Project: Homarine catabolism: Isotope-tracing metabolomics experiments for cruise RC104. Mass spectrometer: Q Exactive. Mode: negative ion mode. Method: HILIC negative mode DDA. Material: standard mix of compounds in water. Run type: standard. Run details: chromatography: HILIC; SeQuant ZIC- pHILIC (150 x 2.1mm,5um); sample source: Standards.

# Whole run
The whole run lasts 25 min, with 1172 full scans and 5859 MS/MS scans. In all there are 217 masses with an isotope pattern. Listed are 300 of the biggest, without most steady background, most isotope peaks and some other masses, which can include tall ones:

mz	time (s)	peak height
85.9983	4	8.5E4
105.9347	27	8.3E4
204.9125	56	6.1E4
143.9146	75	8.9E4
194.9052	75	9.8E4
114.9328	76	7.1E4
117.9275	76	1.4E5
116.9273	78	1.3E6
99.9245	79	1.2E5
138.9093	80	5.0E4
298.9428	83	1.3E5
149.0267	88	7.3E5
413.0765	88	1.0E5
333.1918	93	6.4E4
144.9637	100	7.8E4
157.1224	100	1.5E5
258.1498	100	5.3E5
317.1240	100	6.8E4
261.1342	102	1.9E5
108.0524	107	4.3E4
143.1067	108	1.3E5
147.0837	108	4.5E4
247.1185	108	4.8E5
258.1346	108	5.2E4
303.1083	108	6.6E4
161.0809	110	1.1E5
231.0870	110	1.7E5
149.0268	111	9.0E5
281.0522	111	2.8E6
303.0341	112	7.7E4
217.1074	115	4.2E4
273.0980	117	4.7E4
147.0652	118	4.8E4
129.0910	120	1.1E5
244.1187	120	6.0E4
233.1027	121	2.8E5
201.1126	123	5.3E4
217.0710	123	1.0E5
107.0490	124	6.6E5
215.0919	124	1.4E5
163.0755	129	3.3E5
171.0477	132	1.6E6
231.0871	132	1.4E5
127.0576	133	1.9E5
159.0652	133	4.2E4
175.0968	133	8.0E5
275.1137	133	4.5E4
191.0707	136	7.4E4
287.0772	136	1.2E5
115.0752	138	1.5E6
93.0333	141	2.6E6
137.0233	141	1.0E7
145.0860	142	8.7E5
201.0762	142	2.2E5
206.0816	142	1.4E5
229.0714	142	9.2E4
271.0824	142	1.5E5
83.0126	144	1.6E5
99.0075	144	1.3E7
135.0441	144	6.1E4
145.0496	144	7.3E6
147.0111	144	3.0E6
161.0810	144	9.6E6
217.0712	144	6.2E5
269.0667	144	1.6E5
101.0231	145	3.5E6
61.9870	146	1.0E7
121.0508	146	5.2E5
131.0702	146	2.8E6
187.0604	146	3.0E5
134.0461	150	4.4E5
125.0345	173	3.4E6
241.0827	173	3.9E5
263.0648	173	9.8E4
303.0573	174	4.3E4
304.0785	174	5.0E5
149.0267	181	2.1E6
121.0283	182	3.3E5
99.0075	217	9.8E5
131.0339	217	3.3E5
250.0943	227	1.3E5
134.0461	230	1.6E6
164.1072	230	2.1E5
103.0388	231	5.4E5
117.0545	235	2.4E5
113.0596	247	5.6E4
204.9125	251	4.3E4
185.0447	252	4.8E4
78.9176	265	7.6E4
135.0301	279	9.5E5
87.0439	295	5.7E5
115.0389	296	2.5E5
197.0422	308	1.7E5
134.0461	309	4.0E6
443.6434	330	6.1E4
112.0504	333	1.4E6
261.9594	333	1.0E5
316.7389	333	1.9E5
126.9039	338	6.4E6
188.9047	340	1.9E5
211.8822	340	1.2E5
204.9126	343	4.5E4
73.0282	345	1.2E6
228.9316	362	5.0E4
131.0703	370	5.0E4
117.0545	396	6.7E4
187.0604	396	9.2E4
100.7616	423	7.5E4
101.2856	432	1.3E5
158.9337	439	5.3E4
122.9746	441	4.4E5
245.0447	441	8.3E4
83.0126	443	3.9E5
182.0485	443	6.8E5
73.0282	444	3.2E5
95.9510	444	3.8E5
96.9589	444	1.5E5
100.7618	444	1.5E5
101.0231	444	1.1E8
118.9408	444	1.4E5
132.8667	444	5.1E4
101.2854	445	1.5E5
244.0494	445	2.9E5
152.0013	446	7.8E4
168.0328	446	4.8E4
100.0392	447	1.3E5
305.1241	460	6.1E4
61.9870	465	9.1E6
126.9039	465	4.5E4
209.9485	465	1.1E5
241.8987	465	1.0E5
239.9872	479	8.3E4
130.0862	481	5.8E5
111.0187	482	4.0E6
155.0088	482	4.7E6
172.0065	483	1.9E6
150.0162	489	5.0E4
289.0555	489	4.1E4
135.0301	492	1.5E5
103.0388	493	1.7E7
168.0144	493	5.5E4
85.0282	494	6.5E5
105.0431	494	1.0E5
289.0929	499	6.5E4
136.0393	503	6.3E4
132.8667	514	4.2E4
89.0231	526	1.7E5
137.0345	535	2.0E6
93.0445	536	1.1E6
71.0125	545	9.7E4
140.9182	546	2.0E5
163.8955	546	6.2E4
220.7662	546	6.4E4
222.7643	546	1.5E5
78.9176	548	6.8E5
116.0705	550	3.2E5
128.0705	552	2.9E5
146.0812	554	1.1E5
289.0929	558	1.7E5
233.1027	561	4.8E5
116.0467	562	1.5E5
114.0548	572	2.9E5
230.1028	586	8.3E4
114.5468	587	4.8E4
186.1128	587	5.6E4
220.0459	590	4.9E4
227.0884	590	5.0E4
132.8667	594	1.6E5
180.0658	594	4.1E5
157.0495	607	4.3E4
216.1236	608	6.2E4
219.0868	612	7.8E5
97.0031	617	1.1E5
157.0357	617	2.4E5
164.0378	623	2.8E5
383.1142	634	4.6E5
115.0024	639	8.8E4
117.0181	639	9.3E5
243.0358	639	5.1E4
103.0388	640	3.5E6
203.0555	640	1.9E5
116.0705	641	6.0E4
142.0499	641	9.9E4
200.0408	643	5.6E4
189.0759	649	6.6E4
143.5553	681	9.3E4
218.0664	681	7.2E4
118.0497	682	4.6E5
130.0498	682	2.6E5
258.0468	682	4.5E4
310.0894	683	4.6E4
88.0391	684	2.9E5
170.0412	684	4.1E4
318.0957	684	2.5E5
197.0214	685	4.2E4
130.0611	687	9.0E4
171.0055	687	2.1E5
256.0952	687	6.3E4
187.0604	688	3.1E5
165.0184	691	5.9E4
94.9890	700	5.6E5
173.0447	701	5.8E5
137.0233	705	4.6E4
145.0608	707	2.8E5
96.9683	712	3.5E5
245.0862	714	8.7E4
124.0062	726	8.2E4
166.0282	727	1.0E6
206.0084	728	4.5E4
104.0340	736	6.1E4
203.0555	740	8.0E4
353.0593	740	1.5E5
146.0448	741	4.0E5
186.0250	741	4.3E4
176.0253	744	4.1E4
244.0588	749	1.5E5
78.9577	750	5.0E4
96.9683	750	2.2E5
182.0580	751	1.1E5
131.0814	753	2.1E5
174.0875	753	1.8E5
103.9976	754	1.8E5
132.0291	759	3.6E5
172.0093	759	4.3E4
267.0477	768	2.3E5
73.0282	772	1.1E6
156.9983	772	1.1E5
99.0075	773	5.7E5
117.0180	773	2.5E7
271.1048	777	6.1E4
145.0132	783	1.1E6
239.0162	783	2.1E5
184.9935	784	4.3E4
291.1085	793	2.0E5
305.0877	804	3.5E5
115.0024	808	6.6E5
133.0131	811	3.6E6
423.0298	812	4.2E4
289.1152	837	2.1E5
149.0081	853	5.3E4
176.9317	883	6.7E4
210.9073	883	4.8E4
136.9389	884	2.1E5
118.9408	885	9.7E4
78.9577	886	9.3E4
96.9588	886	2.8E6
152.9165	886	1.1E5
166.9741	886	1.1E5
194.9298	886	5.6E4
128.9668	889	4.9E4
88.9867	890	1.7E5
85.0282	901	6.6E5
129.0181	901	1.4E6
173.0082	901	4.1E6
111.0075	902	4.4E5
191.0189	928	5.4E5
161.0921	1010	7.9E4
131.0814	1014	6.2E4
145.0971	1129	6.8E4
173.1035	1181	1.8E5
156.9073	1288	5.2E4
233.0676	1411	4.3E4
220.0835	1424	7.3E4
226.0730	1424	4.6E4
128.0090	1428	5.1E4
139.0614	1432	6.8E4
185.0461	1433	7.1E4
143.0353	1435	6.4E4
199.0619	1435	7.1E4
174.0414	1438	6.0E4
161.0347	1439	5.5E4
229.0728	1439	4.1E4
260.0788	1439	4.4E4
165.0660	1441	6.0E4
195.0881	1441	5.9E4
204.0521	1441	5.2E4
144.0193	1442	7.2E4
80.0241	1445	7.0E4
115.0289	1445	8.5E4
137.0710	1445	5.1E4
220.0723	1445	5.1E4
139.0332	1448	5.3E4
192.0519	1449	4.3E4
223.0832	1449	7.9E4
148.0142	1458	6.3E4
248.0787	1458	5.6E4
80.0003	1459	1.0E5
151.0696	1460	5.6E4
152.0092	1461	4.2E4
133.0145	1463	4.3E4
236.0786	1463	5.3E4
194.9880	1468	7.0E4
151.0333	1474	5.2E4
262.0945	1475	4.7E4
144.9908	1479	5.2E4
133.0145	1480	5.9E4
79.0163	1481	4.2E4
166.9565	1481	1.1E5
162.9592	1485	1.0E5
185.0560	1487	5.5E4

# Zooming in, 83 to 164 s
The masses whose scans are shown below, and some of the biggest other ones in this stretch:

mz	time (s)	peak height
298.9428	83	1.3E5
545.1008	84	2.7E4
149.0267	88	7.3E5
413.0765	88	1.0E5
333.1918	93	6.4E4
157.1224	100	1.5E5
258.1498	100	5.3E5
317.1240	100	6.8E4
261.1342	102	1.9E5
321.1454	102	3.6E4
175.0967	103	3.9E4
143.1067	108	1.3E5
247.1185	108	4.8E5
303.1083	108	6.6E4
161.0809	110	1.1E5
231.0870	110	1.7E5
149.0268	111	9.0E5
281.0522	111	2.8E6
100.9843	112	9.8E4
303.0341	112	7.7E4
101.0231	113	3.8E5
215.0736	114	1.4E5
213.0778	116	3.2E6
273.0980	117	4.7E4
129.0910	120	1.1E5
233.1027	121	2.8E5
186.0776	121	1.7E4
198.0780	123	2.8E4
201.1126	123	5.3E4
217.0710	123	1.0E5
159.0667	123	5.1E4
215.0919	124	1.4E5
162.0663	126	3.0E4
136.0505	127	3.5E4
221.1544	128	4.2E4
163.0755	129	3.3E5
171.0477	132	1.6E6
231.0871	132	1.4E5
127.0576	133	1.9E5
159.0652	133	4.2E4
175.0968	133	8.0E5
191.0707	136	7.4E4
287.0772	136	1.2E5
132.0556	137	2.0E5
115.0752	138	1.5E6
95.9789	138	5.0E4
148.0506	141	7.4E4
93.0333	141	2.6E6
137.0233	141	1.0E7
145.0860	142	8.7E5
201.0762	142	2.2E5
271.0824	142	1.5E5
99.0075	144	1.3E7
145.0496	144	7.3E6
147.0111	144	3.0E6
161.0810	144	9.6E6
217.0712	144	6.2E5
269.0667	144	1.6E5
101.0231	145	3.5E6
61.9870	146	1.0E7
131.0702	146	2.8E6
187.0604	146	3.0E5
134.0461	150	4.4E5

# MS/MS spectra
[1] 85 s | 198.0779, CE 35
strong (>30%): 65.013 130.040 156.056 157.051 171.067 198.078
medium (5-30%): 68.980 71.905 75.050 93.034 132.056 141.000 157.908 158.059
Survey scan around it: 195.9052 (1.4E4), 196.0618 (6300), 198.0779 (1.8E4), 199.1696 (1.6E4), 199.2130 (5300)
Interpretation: C10H8N5-; most likely C10H9N5 as [M-H]-. No structure assigned. Estimated probability 0.92.
Peak formulas, by exact mass:
- 65.013: C3HN2-
- 93.034: C4H3N3-•
- 130.040: C7H4N3- (C3H4N2 lost)
- 132.056: C7H6N3- (C3H2N2 lost)
- 156.056: C9H6N3- (CH2N2 lost)
- 157.051: C8H5N4- (C2H3N lost)
- 158.059: C8H6N4-•
- 171.067: C9H7N4- (HCN lost)
- 198.078: precursor

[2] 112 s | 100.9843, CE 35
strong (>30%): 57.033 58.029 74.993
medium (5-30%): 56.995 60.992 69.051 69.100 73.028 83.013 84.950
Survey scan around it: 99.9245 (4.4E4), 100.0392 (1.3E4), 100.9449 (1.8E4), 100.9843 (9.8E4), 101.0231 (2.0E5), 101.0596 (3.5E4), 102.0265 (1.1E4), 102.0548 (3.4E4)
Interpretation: Unknown. The spectrum may be mixed.

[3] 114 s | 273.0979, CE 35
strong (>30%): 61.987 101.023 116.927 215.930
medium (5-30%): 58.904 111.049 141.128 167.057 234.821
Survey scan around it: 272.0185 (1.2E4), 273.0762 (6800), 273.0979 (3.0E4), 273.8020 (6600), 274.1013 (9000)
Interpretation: The ion is C12H17O7-. A better scan would help confirm this. Much of the strong signal is not assigned to this ion.

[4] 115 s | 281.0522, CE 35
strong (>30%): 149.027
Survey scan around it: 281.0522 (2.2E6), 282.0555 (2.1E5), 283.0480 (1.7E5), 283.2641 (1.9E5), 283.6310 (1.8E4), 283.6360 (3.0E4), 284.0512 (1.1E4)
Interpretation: Tentative composition C10H17O5S2-. Estimated probability 0.76.
Peak formulas, by exact mass:
- 149.027: C5H9O3S-

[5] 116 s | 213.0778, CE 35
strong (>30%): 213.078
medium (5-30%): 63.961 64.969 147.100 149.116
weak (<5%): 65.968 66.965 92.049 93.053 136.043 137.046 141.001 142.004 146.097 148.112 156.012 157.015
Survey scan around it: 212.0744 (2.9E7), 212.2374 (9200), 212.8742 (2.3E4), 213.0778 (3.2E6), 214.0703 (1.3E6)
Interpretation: Low-mass fragments fit 148.112 C10H14N-, 92.049 C6H6N-.

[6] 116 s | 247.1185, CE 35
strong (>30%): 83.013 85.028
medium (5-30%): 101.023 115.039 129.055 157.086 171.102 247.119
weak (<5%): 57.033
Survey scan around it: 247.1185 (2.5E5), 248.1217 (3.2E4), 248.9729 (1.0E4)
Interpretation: The ion is C11H19O6-. Estimated probability 0.92.
Peak formulas, by exact mass:
- 57.033: C3H5O-
- 83.013: C4H3O2-
- 85.028: C4H5O2-
- 101.023: C4H5O3-
- 115.039: C5H7O3-
- 129.055: C6H9O3-
- 157.086: C8H13O3- (C3H6O3 lost)
- 171.102: C9H15O3- (C2H4O3 lost)
- 247.119: precursor

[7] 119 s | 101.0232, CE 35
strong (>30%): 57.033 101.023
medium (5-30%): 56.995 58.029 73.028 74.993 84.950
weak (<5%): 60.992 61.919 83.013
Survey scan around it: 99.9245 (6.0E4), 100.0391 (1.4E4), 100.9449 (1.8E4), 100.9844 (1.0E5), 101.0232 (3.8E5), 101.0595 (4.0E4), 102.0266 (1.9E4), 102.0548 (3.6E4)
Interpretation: The ion is C4H5O3-. Estimated probability 0.92.
Peak formulas, by exact mass:
- 57.033: C3H5O- (CO2 lost)
- 60.992: CHO3- (C3H4 lost)
- 73.028: C3H5O2- (CO lost)
- 83.013: C4H3O2- (H2O lost)
- 101.023: precursor

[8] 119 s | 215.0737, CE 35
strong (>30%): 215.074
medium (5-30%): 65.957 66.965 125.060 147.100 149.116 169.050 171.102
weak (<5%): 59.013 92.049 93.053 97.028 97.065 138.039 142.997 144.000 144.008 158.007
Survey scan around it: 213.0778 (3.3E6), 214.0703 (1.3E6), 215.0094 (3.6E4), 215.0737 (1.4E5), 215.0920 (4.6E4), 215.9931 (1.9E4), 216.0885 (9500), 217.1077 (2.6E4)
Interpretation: Low-mass fragments fit 59.013 C2H3O2-.

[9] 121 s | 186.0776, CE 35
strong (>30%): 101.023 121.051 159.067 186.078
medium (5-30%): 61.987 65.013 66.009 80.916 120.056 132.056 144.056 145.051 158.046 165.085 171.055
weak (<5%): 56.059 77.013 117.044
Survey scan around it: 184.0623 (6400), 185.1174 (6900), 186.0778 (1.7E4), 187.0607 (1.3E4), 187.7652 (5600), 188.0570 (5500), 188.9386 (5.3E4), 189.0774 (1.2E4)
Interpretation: The ion is C9H8N5-. A better scan would help confirm this. Estimated probability 0.97.
Peak formulas, by exact mass:
- 65.013: C3HN2-
- 77.013: C4HN2-
- 117.044: C7H5N2- (C2H3N3 lost)
- 120.056: C6H6N3- (C3H2N2 lost)
- 121.051: C5H5N4- (C4H3N lost)
- 132.056: C7H6N3- (C2H2N2 lost)
- 144.056: C8H6N3- (CH2N2 lost)
- 145.051: C7H5N4- (C2H3N lost)
- 158.046: C7H4N5- (C2H4 lost)
- 159.067: C8H7N4- (HCN lost)
- 186.078: precursor

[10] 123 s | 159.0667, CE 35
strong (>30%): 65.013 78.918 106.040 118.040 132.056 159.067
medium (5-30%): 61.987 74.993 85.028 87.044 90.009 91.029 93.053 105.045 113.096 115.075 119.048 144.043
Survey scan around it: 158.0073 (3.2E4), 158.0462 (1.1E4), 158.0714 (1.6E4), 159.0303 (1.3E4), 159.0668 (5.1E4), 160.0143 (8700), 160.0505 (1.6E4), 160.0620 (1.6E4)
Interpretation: The ion is C8H7N4-. Estimated probability 0.91.
Peak formulas, by exact mass:
- 65.013: C3HN2- (C5H6N2 lost)
- 90.009: C4N3- (C4H7N lost)
- 91.029: C5H3N2- (C3H4N2 lost)
- 105.045: C6H5N2- (C2H2N2 lost)
- 106.040: C5H4N3- (C3H3N lost)
- 118.040: C6H4N3- (C2H3N lost)
- 119.048: C6H5N3-•
- 132.056: C7H6N3- (HCN lost)
- 144.043: C7H4N4-•
- 159.067: precursor

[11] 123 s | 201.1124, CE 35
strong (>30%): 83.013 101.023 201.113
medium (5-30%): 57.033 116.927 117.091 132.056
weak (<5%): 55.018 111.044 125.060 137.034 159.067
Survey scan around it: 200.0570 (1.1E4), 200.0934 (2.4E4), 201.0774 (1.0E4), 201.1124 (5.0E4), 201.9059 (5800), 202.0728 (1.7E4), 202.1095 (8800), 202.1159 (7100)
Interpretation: C10H17O4-; most likely C10H18O4 as [M-H]-. No structure assigned. Estimated probability 0.87.
Peak formulas, by exact mass:
- 55.018: C3H3O-
- 57.033: C3H5O-
- 83.013: C4H3O2-
- 101.023: C4H5O3-
- 111.044: C6H7O2- (C4H10O2 lost)
- 117.091: C6H13O2- (C4H4O2 lost)
- 125.060: C7H9O2- (C3H8O2 lost)
- 201.113: precursor

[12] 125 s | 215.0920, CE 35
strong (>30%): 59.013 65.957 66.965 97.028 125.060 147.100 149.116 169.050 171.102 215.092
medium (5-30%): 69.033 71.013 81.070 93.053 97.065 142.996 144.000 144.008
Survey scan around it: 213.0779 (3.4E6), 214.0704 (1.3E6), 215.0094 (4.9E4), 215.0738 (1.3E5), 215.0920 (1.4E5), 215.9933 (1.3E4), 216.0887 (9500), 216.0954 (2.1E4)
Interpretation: C10H15O5-; most likely C10H16O5 as [M-H]-. No structure assigned. Estimated probability 0.72. The spectrum may be mixed.
Peak formulas, by exact mass:
- 59.013: C2H3O2-
- 69.033: C4H5O-
- 71.013: C3H3O2-
- 81.070: C6H9-
- 97.028: C5H5O2-
- 97.065: C6H9O-
- 125.060: C7H9O2- (C3H6O3 lost)
- 142.996: C5H3O5- (C5H12 lost)
- 169.050: C8H9O4- (C2H6O lost)
- 171.102: C9H15O3- (CO2 lost)
- 215.092: precursor

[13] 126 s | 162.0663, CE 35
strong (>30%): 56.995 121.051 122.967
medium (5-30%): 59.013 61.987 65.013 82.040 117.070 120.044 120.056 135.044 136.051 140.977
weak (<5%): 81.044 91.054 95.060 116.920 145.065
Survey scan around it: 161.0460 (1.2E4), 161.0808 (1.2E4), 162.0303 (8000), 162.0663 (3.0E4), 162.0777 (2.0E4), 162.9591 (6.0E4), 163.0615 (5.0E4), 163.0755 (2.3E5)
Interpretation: Low-mass fragments fit 117.070 C9H9-.

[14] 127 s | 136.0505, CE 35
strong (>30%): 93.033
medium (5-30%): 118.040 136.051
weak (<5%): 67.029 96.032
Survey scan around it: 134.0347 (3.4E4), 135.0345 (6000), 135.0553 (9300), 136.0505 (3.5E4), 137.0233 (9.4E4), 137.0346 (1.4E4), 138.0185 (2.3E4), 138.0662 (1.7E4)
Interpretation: Tentative composition C6H6N3O-.

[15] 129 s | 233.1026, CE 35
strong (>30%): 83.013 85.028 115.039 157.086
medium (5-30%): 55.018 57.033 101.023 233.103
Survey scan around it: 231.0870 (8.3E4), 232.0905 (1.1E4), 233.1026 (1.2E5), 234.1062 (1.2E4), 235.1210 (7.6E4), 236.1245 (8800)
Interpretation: The ion is C10H17O6-. Estimated probability 0.98.
Peak formulas, by exact mass:
- 55.018: C3H3O-
- 57.033: C3H5O-
- 83.013: C4H3O2-
- 85.028: C4H5O2-
- 101.023: C4H5O3-
- 115.039: C5H7O3-
- 157.086: C8H13O3- (C2H4O3 lost)
- 233.103: precursor

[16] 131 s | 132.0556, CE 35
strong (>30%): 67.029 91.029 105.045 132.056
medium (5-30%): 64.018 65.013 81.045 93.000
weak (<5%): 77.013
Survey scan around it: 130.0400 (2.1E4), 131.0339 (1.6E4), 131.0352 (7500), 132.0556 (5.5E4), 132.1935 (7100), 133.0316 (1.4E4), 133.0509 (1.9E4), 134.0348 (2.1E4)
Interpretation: Tentative composition C7H6N3-. This spectrum alone may not be enough to confirm it. Estimated probability 0.71.
Peak formulas, by exact mass:
- 64.018: C4H2N- (C3H4N2 lost)
- 65.013: C3HN2- (C4H5N lost)
- 67.029: C3H3N2- (C4H3N lost)
- 77.013: C4HN2- (C3H5N lost)
- 91.029: C5H3N2- (C2H3N lost)
- 105.045: C6H5N2- (HCN lost)
- 132.056: precursor

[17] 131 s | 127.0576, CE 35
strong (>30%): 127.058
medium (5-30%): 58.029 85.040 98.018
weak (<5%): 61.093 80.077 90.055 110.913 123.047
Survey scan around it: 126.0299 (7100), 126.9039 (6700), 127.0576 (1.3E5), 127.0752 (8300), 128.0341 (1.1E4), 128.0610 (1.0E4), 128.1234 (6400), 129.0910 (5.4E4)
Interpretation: Low-mass fragments fit 58.029 C2H4NO-.

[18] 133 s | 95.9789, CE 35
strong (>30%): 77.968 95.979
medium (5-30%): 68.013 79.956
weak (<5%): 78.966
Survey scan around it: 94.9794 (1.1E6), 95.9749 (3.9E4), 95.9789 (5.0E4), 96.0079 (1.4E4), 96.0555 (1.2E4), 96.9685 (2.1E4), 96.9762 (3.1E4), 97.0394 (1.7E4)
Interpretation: Likely inorganic or metal-containing ion. Estimated probability 0.80. The spectrum may be mixed.

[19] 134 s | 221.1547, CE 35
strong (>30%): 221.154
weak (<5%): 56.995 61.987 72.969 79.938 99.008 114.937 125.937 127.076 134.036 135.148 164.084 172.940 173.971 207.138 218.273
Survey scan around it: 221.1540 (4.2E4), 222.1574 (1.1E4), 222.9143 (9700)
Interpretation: Tentative composition C14H21O2-. A better scan would help confirm this.

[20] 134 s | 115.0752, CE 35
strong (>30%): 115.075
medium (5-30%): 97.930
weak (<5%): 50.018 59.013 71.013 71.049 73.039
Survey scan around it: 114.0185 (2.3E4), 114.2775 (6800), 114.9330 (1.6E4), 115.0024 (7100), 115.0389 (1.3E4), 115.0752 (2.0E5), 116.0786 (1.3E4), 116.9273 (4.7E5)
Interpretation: Precursor loses C4H8 to 59.013. Low-mass fragments fit 73.039 C2H5N2O-, 71.013 C3H3O2-, 59.013 C2H3O2-.

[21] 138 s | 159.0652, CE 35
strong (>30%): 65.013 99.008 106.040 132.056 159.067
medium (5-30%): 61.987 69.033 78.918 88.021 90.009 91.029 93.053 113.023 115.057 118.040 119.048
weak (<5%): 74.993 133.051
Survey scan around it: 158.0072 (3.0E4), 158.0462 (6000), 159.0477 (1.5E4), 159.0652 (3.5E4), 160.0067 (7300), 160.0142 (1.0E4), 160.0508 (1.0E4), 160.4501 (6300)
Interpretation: Low-mass fragments fit 113.023 C5H5O3-, 99.008 C4H3O3-, 91.029 C5H3N2-.

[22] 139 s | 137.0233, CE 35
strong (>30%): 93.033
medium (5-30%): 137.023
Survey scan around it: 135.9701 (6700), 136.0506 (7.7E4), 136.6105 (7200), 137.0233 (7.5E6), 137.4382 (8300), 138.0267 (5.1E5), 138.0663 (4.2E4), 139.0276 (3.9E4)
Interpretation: [M-H]- of C7H6O3; best candidate, uncertain: Salicylic acid, O=C(O)c1ccccc1O. Estimated probability 0.52.
Peak formulas, by exact mass:
- 93.033: C6H5O- (CO2 lost)
- 137.023: precursor
Possible structures for C7H6O3 [M-H]- (probability):
- 0.52 Salicylic acid, O=C(O)c1ccccc1O
- 0.18 4-Hydroxybenzoic acid, O=C(O)c1ccc(O)cc1
- 0.05 O=C(O)C1=CC(=CO)C=C1
- 0.25 something else

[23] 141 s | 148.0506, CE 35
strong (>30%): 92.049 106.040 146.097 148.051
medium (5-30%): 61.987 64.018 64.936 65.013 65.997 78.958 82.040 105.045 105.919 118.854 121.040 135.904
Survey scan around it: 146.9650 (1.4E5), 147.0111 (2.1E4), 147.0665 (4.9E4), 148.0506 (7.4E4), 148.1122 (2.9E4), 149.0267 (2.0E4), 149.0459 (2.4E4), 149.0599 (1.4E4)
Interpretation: Precursor loses HCN to 121.040, C2H2O to 106.040, HNCO to 105.045. Low-mass fragments fit 92.049 C6H6N-, 64.018 C4H2N-.

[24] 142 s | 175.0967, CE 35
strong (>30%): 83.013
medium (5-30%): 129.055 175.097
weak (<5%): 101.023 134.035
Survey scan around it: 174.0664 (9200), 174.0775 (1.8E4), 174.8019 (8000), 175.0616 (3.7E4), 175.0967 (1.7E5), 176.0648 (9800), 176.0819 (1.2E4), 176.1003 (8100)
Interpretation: The ion is C8H15O4-. Estimated probability 0.93.
Peak formulas, by exact mass:
- 83.013: C4H3O2-
- 101.023: C4H5O3- (C4H10O lost)
- 129.055: C6H9O3- (C2H6O lost)
- 175.097: precursor

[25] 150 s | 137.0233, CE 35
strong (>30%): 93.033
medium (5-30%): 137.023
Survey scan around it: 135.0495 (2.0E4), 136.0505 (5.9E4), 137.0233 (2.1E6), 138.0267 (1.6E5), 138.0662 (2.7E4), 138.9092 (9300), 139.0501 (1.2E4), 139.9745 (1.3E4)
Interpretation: [M-H]- of C7H6O3; best candidate, uncertain: Salicylic acid, O=C(O)c1ccccc1O. Estimated probability 0.52.
Peak formulas, by exact mass:
- 93.033: C6H5O- (CO2 lost)
- 137.023: precursor
Possible structures for C7H6O3 [M-H]- (probability):
- 0.52 Salicylic acid, O=C(O)c1ccccc1O
- 0.18 4-Hydroxybenzoic acid, O=C(O)c1ccc(O)cc1
- 0.05 O=C(O)C1=CC(=CO)C=C1
- 0.25 something else

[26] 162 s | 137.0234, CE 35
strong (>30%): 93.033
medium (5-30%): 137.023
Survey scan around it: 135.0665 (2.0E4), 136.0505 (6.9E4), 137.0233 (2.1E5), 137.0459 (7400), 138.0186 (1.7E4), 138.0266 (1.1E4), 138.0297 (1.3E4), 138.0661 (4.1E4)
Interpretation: Tentative composition C7H5O3-. Estimated probability 0.52.
Peak formulas, by exact mass:
- 93.033: C6H5O- (CO2 lost)
- 137.023: precursor

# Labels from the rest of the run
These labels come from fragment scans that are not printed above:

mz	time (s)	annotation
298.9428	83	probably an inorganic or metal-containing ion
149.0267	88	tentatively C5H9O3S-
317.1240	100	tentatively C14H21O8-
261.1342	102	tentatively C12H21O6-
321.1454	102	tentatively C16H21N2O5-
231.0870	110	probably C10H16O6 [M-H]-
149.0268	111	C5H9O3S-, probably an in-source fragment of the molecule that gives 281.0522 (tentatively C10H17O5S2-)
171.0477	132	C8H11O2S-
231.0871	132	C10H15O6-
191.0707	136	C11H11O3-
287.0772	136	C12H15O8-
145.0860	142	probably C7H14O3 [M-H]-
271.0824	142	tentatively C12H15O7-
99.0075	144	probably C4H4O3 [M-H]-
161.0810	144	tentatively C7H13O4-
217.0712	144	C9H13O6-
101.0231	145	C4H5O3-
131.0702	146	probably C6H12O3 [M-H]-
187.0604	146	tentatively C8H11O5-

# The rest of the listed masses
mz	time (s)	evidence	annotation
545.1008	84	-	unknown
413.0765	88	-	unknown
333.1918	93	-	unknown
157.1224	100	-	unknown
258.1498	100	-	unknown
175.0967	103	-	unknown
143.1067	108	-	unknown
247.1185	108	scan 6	C11H19O6-
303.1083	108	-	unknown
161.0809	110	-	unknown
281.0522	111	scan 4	tentatively C10H17O5S2-
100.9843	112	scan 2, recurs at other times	unknown (perhaps background, or a peak's tail)
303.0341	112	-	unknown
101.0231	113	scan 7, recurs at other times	C4H5O3- (perhaps background, or a peak's tail)
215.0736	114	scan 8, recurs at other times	unknown (perhaps background, or a peak's tail)
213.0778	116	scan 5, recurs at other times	unknown (perhaps background, or a peak's tail)
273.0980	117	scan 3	probably C12H17O7- (the spectrum may be mixed)
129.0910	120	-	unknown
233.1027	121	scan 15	C10H17O6-
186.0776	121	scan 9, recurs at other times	probably C9H8N5- (perhaps background, or a peak's tail)
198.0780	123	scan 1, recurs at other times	probably C10H9N5 [M-H]- (perhaps background, or a peak's tail)
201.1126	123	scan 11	probably C10H18O4 [M-H]-
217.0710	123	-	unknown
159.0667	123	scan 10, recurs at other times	C8H7N4- (perhaps background, or a peak's tail)
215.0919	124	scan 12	probably C10H16O5 [M-H]- (the spectrum may be mixed)
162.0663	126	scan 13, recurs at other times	unknown (perhaps background, or a peak's tail)
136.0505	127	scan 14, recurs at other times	tentatively C6H6N3O- (perhaps background, or a peak's tail)
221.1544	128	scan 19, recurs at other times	tentatively C14H21O2- (perhaps background, or a peak's tail)
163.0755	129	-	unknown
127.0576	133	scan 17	unknown
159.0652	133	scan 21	unknown
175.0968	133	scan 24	C8H15O4-
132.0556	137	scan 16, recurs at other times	tentatively C7H6N3- (perhaps background, or a peak's tail)
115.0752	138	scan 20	unknown
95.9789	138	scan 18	probably an inorganic or metal-containing ion
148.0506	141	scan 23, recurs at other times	unknown (perhaps background, or a peak's tail)
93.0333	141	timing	probably an in-source fragment of the molecule that gives 137.0233 (tentatively Salicylic acid)
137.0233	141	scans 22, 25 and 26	tentatively Salicylic acid, C7H6O3 [M-H]-
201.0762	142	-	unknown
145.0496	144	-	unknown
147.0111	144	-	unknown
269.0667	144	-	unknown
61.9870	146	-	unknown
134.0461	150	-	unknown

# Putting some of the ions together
- At 141 s, 2 masses probably come from one molecule, tentatively Salicylic acid (C7H6O3): 137.0233 [M-H]- and 93.0333 fragment.